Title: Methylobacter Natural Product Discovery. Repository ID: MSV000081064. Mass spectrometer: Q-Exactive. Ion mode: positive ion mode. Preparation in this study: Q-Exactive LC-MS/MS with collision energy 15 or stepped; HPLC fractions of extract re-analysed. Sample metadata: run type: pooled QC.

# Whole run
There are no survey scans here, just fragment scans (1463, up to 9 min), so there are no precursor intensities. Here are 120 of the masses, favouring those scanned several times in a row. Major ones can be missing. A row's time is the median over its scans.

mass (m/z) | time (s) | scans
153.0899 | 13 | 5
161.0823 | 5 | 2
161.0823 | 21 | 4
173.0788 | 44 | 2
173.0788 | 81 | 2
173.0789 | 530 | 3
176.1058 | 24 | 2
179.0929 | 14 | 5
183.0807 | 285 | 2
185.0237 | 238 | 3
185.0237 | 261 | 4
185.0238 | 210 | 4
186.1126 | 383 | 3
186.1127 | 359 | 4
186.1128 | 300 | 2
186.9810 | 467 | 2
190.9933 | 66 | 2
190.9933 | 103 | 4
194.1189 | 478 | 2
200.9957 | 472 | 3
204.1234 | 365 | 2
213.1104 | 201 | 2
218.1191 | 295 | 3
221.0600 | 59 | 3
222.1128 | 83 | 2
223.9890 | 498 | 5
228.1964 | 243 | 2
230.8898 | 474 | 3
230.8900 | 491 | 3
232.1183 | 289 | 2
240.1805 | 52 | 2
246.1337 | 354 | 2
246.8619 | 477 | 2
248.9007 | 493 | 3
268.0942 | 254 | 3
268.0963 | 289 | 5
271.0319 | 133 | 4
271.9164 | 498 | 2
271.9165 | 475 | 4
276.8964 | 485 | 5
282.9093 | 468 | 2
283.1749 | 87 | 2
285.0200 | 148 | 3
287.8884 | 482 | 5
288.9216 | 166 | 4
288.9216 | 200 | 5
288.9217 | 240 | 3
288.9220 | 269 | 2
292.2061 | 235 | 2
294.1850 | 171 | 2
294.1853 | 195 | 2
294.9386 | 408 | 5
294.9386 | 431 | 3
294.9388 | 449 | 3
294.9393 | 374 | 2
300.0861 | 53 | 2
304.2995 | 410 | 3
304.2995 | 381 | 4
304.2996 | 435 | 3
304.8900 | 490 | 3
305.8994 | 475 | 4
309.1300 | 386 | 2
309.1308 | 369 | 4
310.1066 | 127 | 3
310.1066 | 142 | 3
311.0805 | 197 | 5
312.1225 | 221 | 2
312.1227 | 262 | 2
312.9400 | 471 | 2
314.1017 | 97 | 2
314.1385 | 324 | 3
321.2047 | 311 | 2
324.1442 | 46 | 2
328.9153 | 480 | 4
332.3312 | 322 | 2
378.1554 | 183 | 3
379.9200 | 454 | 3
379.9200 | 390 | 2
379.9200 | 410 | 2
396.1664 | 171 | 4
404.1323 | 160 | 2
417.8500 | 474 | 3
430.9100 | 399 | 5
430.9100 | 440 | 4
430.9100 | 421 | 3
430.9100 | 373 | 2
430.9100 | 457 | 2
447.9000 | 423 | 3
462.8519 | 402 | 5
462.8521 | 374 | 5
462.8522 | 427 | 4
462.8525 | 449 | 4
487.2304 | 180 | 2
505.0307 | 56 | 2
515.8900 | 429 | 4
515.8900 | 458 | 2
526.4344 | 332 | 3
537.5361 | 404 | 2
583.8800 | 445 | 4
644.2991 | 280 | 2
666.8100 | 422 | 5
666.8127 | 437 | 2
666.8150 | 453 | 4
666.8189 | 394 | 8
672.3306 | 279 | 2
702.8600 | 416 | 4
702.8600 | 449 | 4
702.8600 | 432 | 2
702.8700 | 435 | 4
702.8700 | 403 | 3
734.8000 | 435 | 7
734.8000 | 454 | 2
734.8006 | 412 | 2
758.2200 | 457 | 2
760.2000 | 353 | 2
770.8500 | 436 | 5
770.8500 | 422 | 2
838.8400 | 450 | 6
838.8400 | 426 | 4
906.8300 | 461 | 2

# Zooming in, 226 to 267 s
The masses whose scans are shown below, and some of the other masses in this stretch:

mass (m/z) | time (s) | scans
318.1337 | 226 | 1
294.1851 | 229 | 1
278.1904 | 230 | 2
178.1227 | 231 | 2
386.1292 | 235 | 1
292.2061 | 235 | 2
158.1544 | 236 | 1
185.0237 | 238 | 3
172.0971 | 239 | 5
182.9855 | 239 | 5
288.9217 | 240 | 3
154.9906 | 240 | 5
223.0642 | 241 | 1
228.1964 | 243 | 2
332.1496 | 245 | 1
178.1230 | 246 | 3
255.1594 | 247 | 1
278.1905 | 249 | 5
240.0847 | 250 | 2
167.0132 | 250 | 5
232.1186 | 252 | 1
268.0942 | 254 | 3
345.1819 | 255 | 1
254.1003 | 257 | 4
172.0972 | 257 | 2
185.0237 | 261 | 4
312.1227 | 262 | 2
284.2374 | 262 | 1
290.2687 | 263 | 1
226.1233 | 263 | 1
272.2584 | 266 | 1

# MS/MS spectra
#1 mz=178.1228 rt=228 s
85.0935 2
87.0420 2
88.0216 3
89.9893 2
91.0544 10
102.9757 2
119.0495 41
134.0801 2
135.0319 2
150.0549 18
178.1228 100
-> Fragments: 119.0495 C8H7O+, 91.0544 C7H7+. The ion is C11H16NO+.
Possible structures for C11H16NO [M]+ (probability): [(E)-2-(4-hydroxyphenyl)ethenyl]-trimethylazanium, C[N+](C)(C)C=Cc1ccc(O)cc1: 12% | trimethyl(phenacyl)azanium, C[N+](C)(C)CC(=O)c1ccccc1: 10% | trimethyl-(4-methylbenzoyl)azanium, Cc1ccc(C(=O)[N+](C)(C)C)cc1: 6% | (2-formylphenyl)methyl-trimethylazanium, C[N+](C)(C)Cc1ccccc1C=O: 5% | none of these: 67%

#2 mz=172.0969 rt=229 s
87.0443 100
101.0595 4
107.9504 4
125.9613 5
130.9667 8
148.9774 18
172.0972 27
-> Best ion formula, uncertain: C8H14NO3+. This spectrum alone may not be enough to confirm it.

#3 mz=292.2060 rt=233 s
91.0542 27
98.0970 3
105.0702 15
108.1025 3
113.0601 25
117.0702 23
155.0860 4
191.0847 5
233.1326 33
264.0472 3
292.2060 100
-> Fragment formulas: 233.1326 C18H17+, 117.0702 C9H9+, 91.0542 C7H7+. The ion is C21H26N+. Class: Dibenzocycloheptenes.

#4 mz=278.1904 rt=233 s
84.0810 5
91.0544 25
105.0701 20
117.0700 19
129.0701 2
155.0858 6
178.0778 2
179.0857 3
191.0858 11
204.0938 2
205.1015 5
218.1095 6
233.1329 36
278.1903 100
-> Fragment formulas: 233.1329 C18H17+, 91.0544 C7H7+. Neutral formula C20H23N ([M+H]+); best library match Amitriptyline, SMILES CN(C)CCC=C1c2ccccc2CCc2ccccc21. Stereochemistry is not determined.

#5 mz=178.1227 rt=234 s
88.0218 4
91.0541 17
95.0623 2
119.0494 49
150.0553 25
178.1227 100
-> Fragments: 119.0494 C8H7O+, 91.0541 C7H7+. The ion is C11H16NO+.
Possible structures for C11H16NO [M]+ (probability): [(E)-2-(4-hydroxyphenyl)ethenyl]-trimethylazanium, C[N+](C)(C)C=Cc1ccc(O)cc1: 12% | trimethyl(phenacyl)azanium, C[N+](C)(C)CC(=O)c1ccccc1: 10% | trimethyl-(4-methylbenzoyl)azanium, Cc1ccc(C(=O)[N+](C)(C)C)cc1: 6% | (2-formylphenyl)methyl-trimethylazanium, C[N+](C)(C)Cc1ccccc1C=O: 5% | none of these: 67%

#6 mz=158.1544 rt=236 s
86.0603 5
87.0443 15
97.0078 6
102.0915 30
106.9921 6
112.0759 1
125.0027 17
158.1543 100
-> Fragments: 102.0915 C5H12NO+, 86.0603 C4H8NO+. Likely formula C9H19NO ([M+H]+, ion C9H20NO+).

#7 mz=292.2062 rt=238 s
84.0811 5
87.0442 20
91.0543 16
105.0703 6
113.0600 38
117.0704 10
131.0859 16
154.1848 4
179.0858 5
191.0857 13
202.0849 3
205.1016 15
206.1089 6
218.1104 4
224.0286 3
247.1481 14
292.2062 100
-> Assigned product ions: 131.0859 C10H11+, 91.0543 C7H7+. Likely formula C21H25N ([M+H]+, ion C21H26N+).
Possible structures for C21H25N [M+H]+ (probability): Melitracen, CN(C)CCC=C1c2ccccc2C(C)(C)c2ccccc21: 17% | CN(C)CCC=C1C=CC2=C(CCC=C2)Cc2ccccc21: 17% | CC1Cc2ccccc2C(=CCCN(C)C)c2ccccc21: 11% | CN(C)CCCC1c2ccccc2C2CC2c2ccccc21: 5% | none of these: 50%

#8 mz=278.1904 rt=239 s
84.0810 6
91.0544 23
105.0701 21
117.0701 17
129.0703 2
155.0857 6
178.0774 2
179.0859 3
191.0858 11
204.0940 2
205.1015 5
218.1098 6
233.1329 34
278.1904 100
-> Fragments: 233.1329 C18H17+, 105.0701 C8H9+, 91.0544 C7H7+. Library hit: Amitriptyline; C20H23N; [M+H]+; c12ccccc1C(=CCCN(C)C)c1ccccc1CC2.

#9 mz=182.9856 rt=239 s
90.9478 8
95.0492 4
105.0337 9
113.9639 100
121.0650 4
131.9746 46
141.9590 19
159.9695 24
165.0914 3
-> Likely inorganic or metal-containing ion.

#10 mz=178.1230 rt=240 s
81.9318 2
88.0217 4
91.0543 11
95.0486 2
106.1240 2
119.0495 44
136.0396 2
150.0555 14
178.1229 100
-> Assigned ions: 119.0495 C8H7O+, 91.0543 C7H7+. The ion is C11H16NO+.
Possible structures for C11H16NO [M]+ (probability): [(E)-2-(4-hydroxyphenyl)ethenyl]-trimethylazanium, C[N+](C)(C)C=Cc1ccc(O)cc1: 12% | trimethyl(phenacyl)azanium, C[N+](C)(C)CC(=O)c1ccccc1: 10% | trimethyl-(4-methylbenzoyl)azanium, Cc1ccc(C(=O)[N+](C)(C)C)cc1: 6% | (2-formylphenyl)methyl-trimethylazanium, C[N+](C)(C)Cc1ccccc1C=O: 5% | none of these: 67%

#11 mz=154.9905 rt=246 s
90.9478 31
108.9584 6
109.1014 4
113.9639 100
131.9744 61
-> Likely iron adduct ion: FeC4H7N2O+.

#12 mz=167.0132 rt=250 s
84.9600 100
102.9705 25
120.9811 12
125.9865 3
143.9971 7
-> Likely inorganic or metal-containing ion.

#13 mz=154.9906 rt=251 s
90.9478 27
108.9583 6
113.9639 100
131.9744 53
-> Likely iron adduct ion: FeC4H7N2O+.

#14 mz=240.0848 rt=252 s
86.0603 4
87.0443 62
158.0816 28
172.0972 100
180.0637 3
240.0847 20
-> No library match. Ranked ion formulas (unconfirmed): C9H15NNaO5+ 0.17.

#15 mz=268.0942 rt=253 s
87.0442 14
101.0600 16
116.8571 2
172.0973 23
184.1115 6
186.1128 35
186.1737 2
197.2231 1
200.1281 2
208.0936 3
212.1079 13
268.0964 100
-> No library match. Ranked ion formulas (unconfirmed): C9H19NO6P+ 0.24.

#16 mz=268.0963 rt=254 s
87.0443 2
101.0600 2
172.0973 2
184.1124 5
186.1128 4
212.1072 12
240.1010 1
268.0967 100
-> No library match. No confident formula. Precursor loses CO to 240.1010.

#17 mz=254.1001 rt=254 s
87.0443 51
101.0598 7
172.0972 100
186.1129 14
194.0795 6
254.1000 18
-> [M+Na]+ of C10H17NO5; best candidate, uncertain: 2-[acetyl(2-acetyloxyethyl)amino]ethyl acetate, CC(=O)OCCN(CCOC(C)=O)C(C)=O. Class: Carboxylic acids and derivatives.
Possible structures for C10H17NO5 [M+Na]+ (probability): 2-[acetyl(2-acetyloxyethyl)amino]ethyl acetate, CC(=O)OCCN(CCOC(C)=O)C(C)=O: 65% | none of these: 35%

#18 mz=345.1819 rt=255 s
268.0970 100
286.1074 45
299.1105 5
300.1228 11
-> Assigned ions: 300.1228 C17H18NO4+, 286.1074 C16H16NO4+, 268.0970 C16H14NO3+. Best ion formula, uncertain: C19H25N2O4+.
Possible structures for C19H21NO4 [M+NH4]+ (probability): CCCOC(=O)c1cccc(N2C(=O)C3C4CCC(C4)C3C2=O)c1: 12% | CC(C)OC(=O)c1cccc(N2C(=O)C3C4CCC(C4)C3C2=O)c1: 8% | CC(C)OC(=O)c1cc2cc3c4c(c2oc1=O)CCCN4CCC3: 4% | none of these: 76%

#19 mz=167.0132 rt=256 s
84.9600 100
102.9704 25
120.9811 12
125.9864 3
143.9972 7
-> Likely inorganic or metal-containing ion.

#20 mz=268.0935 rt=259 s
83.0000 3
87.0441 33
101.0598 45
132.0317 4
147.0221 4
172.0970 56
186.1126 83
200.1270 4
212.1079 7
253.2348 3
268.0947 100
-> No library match. Ranked ion formulas (unconfirmed): C9H19NO6P+ 0.10.

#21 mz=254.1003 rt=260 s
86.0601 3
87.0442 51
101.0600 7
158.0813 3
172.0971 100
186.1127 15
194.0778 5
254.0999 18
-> Assigned ions: 172.0971 C8H14NO3+, 87.0442 C4H7O2+. [M+Na]+ of C10H17NO5; best candidate, uncertain: 2-[acetyl(2-acetyloxyethyl)amino]ethyl acetate, CC(=O)OCCN(CCOC(C)=O)C(C)=O. Class: Carboxylic acids and derivatives.
Possible structures for C10H17NO5 [M+Na]+ (probability): 2-[acetyl(2-acetyloxyethyl)amino]ethyl acetate, CC(=O)OCCN(CCOC(C)=O)C(C)=O: 65% | none of these: 35%

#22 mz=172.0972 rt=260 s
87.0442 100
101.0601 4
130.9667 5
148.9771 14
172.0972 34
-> Best ion formula, uncertain: C8H14NO3+. This spectrum alone may not be enough to confirm it.

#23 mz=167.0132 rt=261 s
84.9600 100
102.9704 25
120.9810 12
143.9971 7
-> Likely inorganic or metal-containing ion.

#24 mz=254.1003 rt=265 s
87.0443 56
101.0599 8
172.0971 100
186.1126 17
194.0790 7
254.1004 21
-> Assigned ions: 194.0790 C8H13NNaO3+, 186.1126 C9H16NO3+, 172.0971 C8H14NO3+, 101.0599 C5H9O2+, 87.0443 C4H7O2+. [M+Na]+ of C10H17NO5; best candidate, uncertain: 2-[acetyl(2-acetyloxyethyl)amino]ethyl acetate, CC(=O)OCCN(CCOC(C)=O)C(C)=O.
Possible structures for C10H17NO5 [M+Na]+ (probability): 2-[acetyl(2-acetyloxyethyl)amino]ethyl acetate, CC(=O)OCCN(CCOC(C)=O)C(C)=O: 65% | none of these: 35%

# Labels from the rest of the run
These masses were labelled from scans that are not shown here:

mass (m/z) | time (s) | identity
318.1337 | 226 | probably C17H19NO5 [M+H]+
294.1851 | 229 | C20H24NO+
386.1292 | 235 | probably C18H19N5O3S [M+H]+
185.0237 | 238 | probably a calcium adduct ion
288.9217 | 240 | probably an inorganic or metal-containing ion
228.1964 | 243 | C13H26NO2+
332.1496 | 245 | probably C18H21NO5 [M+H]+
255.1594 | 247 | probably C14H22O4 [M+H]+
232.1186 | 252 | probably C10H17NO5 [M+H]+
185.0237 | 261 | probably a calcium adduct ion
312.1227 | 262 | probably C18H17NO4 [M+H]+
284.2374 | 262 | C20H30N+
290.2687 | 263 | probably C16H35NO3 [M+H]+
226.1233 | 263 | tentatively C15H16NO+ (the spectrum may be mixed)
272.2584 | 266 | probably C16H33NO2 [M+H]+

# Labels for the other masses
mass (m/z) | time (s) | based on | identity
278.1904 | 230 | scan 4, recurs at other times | putatively Amitriptyline, C20H23N [M+H]+ (perhaps background, or a peak's tail)
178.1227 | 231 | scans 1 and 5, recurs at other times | C11H16NO+ (perhaps background, or a peak's tail)
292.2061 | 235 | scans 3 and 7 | probably C21H25N [M+H]+
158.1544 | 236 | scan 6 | probably C9H19NO [M+H]+
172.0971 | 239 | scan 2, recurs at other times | tentatively C8H14NO3+ (perhaps background, or a peak's tail)
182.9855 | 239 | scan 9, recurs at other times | probably an inorganic or metal-containing ion (perhaps background, or a peak's tail)
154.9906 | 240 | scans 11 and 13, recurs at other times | probably an iron adduct ion (perhaps background, or a peak's tail)
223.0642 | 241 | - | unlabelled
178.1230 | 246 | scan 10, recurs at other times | C11H16NO+ (perhaps background, or a peak's tail)
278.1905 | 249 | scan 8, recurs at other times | putatively Amitriptyline, C20H23N [M+H]+ (perhaps background, or a peak's tail)
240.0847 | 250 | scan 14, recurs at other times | unlabelled (perhaps background, or a peak's tail)
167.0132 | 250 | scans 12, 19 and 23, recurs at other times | probably an inorganic or metal-containing ion (perhaps background, or a peak's tail)
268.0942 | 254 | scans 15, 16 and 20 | unlabelled
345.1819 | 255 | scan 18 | tentatively C19H25N2O4+
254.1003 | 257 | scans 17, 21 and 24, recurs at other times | tentatively 2-[acetyl(2-acetyloxyethyl)amino]ethyl acetate, C10H17NO5 [M+Na]+, usually a lab contaminant (perhaps background, or a peak's tail)
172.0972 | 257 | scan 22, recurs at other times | tentatively C8H14NO3+ (perhaps background, or a peak's tail)